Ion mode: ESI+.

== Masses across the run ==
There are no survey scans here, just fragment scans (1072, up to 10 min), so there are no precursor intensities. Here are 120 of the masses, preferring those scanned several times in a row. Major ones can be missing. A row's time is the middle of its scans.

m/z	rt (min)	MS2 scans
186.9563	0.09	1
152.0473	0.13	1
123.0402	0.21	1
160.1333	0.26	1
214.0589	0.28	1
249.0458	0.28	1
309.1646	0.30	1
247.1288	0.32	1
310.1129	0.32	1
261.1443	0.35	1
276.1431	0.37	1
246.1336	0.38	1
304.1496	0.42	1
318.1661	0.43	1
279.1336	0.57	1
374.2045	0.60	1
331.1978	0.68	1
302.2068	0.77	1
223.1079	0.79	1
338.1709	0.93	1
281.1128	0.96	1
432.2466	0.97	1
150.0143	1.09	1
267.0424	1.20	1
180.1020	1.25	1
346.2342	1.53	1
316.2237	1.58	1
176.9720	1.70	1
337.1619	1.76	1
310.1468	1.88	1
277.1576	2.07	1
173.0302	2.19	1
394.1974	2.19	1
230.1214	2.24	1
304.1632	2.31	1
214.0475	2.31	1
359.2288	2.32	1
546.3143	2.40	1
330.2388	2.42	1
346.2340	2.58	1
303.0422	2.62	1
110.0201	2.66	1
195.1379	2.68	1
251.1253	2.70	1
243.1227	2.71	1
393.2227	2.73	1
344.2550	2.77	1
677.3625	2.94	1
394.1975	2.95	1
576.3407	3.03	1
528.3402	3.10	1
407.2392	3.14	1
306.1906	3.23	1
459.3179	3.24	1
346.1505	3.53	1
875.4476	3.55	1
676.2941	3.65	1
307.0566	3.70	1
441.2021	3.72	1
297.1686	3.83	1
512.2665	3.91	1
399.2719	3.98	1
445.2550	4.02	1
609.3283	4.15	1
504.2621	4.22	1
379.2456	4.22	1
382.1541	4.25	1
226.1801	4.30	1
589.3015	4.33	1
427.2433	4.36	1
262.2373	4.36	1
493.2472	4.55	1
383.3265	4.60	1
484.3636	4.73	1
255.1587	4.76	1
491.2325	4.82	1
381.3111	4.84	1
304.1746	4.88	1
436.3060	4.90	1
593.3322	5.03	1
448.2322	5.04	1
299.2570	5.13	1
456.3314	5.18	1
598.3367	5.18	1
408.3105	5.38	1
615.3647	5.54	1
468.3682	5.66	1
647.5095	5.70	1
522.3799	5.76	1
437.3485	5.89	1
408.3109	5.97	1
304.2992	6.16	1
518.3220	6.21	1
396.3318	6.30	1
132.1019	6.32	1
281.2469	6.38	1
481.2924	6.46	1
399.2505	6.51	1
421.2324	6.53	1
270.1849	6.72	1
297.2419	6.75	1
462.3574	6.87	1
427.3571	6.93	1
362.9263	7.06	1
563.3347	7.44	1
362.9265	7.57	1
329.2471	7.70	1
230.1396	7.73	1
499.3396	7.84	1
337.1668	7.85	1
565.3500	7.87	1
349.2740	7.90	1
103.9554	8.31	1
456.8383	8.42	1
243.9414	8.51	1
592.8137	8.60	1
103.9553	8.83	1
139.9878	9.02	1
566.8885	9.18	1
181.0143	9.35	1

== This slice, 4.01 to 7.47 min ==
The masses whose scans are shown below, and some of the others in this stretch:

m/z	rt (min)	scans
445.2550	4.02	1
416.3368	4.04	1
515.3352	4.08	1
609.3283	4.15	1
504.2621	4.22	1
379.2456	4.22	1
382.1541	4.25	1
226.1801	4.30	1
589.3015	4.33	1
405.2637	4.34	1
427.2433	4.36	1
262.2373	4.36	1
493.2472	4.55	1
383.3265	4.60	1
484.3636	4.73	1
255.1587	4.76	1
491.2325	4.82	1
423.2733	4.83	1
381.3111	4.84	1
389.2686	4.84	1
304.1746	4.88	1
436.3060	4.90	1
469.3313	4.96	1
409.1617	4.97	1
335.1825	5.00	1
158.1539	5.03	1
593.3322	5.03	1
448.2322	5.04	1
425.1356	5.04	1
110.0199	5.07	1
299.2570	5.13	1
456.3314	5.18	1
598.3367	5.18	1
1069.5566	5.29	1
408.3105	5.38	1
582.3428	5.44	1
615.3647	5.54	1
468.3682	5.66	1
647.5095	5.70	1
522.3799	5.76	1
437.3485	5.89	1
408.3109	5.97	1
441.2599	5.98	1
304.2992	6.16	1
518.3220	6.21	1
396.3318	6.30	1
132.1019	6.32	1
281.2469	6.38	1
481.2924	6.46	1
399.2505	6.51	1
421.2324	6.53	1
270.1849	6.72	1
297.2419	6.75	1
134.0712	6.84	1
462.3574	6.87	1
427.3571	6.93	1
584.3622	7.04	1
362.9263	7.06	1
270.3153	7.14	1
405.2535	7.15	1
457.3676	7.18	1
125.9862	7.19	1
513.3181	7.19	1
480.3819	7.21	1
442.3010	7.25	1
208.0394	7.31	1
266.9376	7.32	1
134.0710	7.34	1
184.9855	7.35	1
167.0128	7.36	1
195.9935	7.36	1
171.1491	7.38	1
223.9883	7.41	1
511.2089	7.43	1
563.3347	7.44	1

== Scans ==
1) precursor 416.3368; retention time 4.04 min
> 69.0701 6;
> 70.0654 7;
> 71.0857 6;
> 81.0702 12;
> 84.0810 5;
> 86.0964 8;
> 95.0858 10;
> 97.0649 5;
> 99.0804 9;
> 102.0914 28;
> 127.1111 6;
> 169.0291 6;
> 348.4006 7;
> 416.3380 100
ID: Tentative composition C23H46NO5+.
Annotated peaks:
- 416.3380 = precursor
- 127.1111 = C8H15O+
- 102.0914 = C5H12NO+
- 99.0804 = C6H11O+
- 97.0649 = C6H9O+
- 95.0858 = C7H11+
- 86.0964 = C5H12N+
- 84.0810 = C5H10N+
- 81.0702 = C6H9+
- 71.0857 = C5H11+
- 70.0654 = C4H8N+
- 69.0701 = C5H9+

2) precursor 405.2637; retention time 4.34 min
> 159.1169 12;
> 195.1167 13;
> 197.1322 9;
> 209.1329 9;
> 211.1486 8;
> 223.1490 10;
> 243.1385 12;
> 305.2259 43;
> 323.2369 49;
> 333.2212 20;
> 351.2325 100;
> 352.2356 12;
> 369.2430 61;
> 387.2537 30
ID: 3a-7,12-diketo-cholanic-acid, C24H36O5, [M+H]+, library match (level 2). SMILES CC(CCC(=O)O)C1CCC2C3C(=O)CC4CC(O)CCC4(C)C3CC(=O)C12C. Class: Steroids and steroid derivatives.
Annotated peaks:
- 387.2537 = C24H35O4+ (loss of H2O)
- 369.2430 = C24H33O3+ (loss of 2 H2O)
- 351.2325 = C24H31O2+ (loss of 3 H2O)
- 333.2212 = C24H29O+
- 323.2369 = C23H31O+
- 305.2259 = C23H29+
- 243.1385 = C16H19O2+
- 211.1486 = C16H19+
- 209.1329 = C16H17+
- 197.1322 = C15H17+
- 195.1167 = C15H15+
- 159.1169 = C12H15+

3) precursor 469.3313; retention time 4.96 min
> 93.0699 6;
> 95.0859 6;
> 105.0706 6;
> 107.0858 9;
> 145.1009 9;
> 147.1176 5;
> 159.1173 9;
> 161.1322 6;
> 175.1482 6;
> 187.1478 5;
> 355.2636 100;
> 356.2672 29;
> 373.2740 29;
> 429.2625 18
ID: By mass alone: 161.1322 C12H17+, 159.1173 C12H15+, 147.1176 C11H15+, 145.1009 C11H13+, 107.0858 C8H11+, 105.0706 C8H9+, 95.0859 C7H11+, 93.0699 C7H9+. No formula scored well. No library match.

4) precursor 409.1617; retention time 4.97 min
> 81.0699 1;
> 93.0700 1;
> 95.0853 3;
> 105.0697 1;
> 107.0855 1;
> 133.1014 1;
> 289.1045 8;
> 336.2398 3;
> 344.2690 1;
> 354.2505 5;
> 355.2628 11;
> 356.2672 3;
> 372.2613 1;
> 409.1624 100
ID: Tentative composition C22H26NaO6+.

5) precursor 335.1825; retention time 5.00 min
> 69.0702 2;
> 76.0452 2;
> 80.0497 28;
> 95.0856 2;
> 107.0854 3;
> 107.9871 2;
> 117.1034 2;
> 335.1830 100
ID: Composition C17H28NaO5+; not identified further. This ion alone may not settle the call.

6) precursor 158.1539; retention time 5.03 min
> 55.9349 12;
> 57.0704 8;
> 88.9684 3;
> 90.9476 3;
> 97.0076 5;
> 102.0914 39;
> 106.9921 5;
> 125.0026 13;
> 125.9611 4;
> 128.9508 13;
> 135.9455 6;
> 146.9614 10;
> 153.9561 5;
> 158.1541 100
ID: C9H20NO+; most likely C9H19NO as [M+H]+. No structure assigned.

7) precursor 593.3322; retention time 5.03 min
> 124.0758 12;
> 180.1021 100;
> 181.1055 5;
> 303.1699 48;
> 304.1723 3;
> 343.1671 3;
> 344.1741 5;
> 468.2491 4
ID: [M+H]+ of C33H44N4O6; best candidate, uncertain: Urobilinogen, CCC1=C(C)C(Cc2[nH]c(Cc3[nH]c(CC4NC(=O)C(C)=C4CC)c(C)c3CCC(=O)O)c(CCC(=O)O)c2C)NC1=O. Likely class: Tetrapyrroles and derivatives.
Annotated peaks:
- 303.1699 = C17H23N2O3+
- 180.1021 = C10H14NO2+
- 124.0758 = C7H10NO+
Candidates for C33H44N4O6 [M+H]+, with the chance of each:
- Urobilinogen, CCC1=C(C)C(Cc2[nH]c(Cc3[nH]c(CC4NC(=O)C(C)=C4CC)c(C)c3CCC(=O)O)c(CCC(=O)O)c2C)NC1=O 0.70
- CCC1=C(C)C(Cc2[nH]c(Cc3[nH]c(CC4NC(=O)C(CC)=C4C)c(C)c3CCC(=O)O)c(CCC(=O)O)c2C)NC1=O 0.06
- other 0.24

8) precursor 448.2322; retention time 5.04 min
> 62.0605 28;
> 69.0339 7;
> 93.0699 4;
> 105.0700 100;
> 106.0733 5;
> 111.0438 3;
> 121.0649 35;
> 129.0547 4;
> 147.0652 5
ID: Candidate ion formulas, none certain: C24H34NO7+, score 0.76. Under C24H34NO7+: assigned product ions: 147.0652 C6H11O4+, 121.0649 C8H9O+, 105.0700 C8H9+, 93.0699 C7H9+, 69.0339 C4H5O+. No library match.

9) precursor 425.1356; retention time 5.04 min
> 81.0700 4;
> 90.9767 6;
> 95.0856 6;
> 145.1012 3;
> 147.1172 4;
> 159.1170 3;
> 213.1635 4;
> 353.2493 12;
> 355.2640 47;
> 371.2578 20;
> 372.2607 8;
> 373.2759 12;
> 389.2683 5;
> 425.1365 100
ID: Tentative composition C22H26KO6+. This ion alone may not settle the call.

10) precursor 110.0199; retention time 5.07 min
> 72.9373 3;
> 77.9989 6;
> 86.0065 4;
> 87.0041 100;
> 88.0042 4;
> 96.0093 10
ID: Likely inorganic or metal-containing ion. A better scan would help confirm this.

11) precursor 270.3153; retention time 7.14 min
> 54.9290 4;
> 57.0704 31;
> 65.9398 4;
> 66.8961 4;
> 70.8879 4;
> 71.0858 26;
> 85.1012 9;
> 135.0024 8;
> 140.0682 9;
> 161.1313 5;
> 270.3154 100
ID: Composition C18H40N+; not identified further. Likely class: Organonitrogen compounds. A better scan would help confirm this.
Annotated peaks:
- 270.3154 = precursor
- 85.1012 = C6H13+
- 71.0858 = C5H11+
- 57.0704 = C4H9+

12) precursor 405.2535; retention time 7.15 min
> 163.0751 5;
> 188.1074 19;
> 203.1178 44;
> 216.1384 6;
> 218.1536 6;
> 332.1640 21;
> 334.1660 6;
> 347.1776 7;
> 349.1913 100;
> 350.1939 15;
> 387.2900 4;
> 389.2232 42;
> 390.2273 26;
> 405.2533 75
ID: Tentative composition C26H33N2O2+.
Annotated peaks:
- 405.2533 = precursor
- 389.2232 = C25H29N2O2+ (loss of CH4)
- 349.1913 = C22H25N2O2+ (loss of C4H8)
- 332.1640 = C22H22NO2+ (loss of C4H11N)
- 218.1536 = C14H20NO+
- 216.1384 = C14H18NO+
- 203.1178 = C12H15N2O+
- 188.1074 = C12H14NO+
- 163.0751 = C10H11O2+

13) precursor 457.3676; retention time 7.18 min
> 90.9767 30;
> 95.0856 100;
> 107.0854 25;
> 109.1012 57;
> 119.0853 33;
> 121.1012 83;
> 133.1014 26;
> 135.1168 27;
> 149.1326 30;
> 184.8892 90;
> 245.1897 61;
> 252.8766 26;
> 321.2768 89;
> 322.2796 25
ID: By mass alone: 149.1326 C11H17+, 135.1168 C10H15+, 133.1014 C10H13+, 121.1012 C9H13+, 119.0853 C9H11+, 109.1012 C8H13+, 107.0854 C8H11+, 95.0856 C7H11+. No formula scored well. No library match.

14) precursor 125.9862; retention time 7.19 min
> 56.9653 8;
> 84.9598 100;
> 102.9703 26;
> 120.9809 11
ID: Probably not a sample metabolite as such: calcium adduct ion, CaC3H4NO2+.

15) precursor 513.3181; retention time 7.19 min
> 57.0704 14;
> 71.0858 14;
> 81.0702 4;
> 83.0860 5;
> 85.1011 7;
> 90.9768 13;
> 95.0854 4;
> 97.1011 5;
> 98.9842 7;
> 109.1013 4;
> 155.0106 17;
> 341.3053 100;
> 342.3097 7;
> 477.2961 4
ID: Likely the lipid LPG 18:0 (C24H49O9P, [M+H]+).
Annotated peaks:
- 477.2961 = C24H46O7P+ (loss of 2 H2O)
- 341.3053 = C21H41O3+
- 155.0106 = C3H8O5P+
- 109.1013 = C8H13+
- 98.9842 = H4O4P+
- 97.1011 = C7H13+
- 95.0854 = C7H11+
- 85.1011 = C6H13+
- 83.0860 = C6H11+
- 81.0702 = C6H9+
- 71.0858 = C5H11+
- 57.0704 = C4H9+

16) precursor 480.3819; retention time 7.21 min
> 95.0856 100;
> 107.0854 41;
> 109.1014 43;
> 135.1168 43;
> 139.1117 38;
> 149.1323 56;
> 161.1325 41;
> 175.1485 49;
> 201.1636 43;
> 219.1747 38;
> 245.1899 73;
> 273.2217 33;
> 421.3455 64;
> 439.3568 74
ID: Tentative composition C32H50NO2+.
Annotated peaks:
- 439.3568 = C30H47O2+ (loss of C2H3N)
- 421.3455 = C30H45O+ (loss of C2H5NO)
- 273.2217 = C19H29O+
- 245.1899 = C17H25O+
- 219.1747 = C15H23O+
- 201.1636 = C15H21+
- 175.1485 = C13H19+
- 161.1325 = C12H17+
- 149.1323 = C11H17+
- 139.1117 = C9H15O+
- 135.1168 = C10H15+
- 109.1014 = C8H13+
- 107.0854 = C8H11+
- 95.0856 = C7H11+

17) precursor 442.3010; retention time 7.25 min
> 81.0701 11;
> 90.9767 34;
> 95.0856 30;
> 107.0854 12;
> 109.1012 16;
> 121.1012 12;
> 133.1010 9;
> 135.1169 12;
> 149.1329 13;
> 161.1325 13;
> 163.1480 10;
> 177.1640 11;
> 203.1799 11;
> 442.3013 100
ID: Tentative composition C26H42NaO4+. What was isolated is the M+1 isotope of that ion.

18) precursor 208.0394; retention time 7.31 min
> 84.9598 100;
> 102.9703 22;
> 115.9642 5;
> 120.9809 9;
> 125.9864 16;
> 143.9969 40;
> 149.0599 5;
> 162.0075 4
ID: Probably not a sample metabolite as such: calcium adduct ion, CaC7H10N3O2+.

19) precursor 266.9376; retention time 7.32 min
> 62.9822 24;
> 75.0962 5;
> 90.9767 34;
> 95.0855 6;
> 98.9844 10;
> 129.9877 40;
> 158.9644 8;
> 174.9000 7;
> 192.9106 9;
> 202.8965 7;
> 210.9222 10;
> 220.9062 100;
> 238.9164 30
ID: Likely inorganic or metal-containing ion.

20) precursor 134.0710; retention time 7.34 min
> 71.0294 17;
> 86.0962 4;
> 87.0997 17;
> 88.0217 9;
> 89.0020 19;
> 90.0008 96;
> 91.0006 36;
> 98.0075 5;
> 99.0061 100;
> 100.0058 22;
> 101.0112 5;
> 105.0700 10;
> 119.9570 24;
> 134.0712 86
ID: Composition C7H8N3+; not identified further. A better scan would help confirm this. Some main peaks are unassigned, so the spectrum may be mixed.

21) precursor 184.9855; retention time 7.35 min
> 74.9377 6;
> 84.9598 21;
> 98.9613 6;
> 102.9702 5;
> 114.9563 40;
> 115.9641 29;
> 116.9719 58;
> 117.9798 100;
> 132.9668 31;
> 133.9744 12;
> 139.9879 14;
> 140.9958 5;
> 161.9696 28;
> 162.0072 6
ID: Likely inorganic or metal-containing ion.

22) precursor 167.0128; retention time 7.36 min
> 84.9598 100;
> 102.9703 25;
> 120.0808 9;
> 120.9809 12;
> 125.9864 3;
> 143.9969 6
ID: Likely inorganic or metal-containing ion.

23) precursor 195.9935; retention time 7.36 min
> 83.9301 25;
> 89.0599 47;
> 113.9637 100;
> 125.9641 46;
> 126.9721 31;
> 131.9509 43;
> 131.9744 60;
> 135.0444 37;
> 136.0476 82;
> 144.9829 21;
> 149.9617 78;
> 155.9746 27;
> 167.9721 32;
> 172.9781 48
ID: Likely inorganic or metal-containing ion.

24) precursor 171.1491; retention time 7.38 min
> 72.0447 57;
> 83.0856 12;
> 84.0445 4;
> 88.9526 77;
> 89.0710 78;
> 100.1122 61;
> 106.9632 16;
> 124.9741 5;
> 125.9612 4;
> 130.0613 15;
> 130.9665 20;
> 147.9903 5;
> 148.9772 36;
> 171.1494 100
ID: C9H19N2O+; most likely C9H18N2O as [M+H]+. No structure assigned.
Annotated peaks:
- 171.1494 = precursor
- 100.1122 = C6H14N+ (loss of C3H5NO)
- 89.0710 = C3H9N2O+ (loss of C6H10)
- 84.0445 = C4H6NO+ (loss of C5H13N)
- 83.0856 = C6H11+ (loss of C3H8N2O)
- 72.0447 = C3H6NO+ (loss of C6H13N)
Candidates for C9H18N2O [M+H]+, with the chance of each:
- 3-Cyclohexyl-1,1-dimethylurea, CN(C)C(=O)NC1CCCCC1 0.32
- 1-Cyclohexyl-3-ethylurea, CCNC(=O)NC1CCCCC1 0.04
- other 0.64

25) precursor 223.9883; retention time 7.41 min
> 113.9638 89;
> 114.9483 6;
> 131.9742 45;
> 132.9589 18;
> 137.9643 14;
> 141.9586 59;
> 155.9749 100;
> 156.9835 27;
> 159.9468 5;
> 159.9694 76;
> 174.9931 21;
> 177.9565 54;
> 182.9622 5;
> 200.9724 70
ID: Likely inorganic or metal-containing ion.

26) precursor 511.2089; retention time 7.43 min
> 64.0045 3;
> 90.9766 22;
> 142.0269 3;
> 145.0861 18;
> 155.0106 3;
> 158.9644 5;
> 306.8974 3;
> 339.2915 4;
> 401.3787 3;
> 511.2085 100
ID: Tentative composition C30H32NaO6+. A better scan would help confirm this.

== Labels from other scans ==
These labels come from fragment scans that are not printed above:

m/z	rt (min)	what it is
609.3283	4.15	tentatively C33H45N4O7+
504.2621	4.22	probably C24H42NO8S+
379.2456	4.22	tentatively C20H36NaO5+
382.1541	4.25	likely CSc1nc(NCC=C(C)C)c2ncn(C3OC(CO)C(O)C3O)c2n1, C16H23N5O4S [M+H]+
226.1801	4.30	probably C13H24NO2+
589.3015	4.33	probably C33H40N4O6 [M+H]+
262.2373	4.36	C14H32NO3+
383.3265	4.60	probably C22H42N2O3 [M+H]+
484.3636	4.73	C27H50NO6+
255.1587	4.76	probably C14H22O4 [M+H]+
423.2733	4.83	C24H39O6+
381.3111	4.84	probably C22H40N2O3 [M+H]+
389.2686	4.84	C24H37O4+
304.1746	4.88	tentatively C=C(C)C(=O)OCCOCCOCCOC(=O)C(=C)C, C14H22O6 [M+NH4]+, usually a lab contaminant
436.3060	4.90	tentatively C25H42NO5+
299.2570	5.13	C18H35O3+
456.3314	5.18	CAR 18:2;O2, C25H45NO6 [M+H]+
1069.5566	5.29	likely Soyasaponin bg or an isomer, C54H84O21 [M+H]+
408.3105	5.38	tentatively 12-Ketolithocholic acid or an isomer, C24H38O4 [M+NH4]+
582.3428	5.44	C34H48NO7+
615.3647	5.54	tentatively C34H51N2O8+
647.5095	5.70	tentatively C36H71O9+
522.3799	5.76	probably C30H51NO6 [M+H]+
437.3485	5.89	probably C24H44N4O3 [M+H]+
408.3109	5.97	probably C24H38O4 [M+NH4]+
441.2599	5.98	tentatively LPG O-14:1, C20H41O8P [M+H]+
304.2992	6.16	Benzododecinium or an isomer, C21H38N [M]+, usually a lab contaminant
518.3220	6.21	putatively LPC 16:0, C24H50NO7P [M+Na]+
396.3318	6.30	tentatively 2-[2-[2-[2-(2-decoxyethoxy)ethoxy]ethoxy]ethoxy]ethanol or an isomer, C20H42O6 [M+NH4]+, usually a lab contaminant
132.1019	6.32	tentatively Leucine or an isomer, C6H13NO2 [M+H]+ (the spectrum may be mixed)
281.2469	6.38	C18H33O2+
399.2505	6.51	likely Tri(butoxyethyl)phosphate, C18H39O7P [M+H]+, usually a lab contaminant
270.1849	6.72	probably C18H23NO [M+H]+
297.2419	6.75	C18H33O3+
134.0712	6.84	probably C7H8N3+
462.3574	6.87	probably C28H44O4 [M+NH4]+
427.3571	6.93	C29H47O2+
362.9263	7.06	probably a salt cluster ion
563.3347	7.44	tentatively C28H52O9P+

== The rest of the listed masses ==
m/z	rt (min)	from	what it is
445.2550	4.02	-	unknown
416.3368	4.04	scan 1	tentatively C23H46NO5+
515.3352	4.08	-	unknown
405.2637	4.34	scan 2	putatively 3a-7,12-diketo-cholanic-acid, C24H36O5 [M+H]+
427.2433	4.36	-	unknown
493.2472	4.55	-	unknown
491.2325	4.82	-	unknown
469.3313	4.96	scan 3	unknown
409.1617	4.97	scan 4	tentatively C22H26NaO6+
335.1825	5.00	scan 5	probably C17H28NaO5+
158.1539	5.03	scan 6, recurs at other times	probably C9H19NO [M+H]+ (perhaps background, or a peak's tail)
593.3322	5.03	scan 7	tentatively Urobilinogen, C33H44N4O6 [M+H]+
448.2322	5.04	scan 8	unknown
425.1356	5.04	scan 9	tentatively C22H26KO6+
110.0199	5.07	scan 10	probably an inorganic or metal-containing ion
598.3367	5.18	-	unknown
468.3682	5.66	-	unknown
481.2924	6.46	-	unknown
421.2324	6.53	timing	probably [M+Na]+ of the molecule that gives 399.2505 (likely Tri(butoxyethyl)phosphate), usually a lab contaminant
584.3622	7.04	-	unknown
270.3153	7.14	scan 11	probably C18H40N+
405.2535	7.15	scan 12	tentatively C26H33N2O2+
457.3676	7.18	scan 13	unknown
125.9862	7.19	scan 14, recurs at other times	probably a calcium adduct ion (perhaps background, or a peak's tail)
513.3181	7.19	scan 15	likely LPG 18:0, C24H49O9P [M+H]+
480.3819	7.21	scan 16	tentatively C32H50NO2+
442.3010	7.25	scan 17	perhaps an isotope peak of C26H42NaO4+
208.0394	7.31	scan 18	probably a calcium adduct ion
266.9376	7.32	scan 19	probably an inorganic or metal-containing ion
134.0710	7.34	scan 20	probably C7H8N3+ (the spectrum may be mixed)
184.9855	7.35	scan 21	probably an inorganic or metal-containing ion
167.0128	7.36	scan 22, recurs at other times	probably an inorganic or metal-containing ion (perhaps background, or a peak's tail)
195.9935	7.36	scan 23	probably an inorganic or metal-containing ion
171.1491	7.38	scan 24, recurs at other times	probably C9H18N2O [M+H]+ (perhaps background, or a peak's tail)
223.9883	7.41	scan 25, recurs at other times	probably an inorganic or metal-containing ion (perhaps background, or a peak's tail)
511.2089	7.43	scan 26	tentatively C30H32NaO6+

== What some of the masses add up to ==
- At 6.51 min, 2 masses probably come from one molecule, likely Tri(butoxyethyl)phosphate (C18H39O7P), usually a lab contaminant: 399.2505 [M+H]+ and 421.2324 [M+Na]+.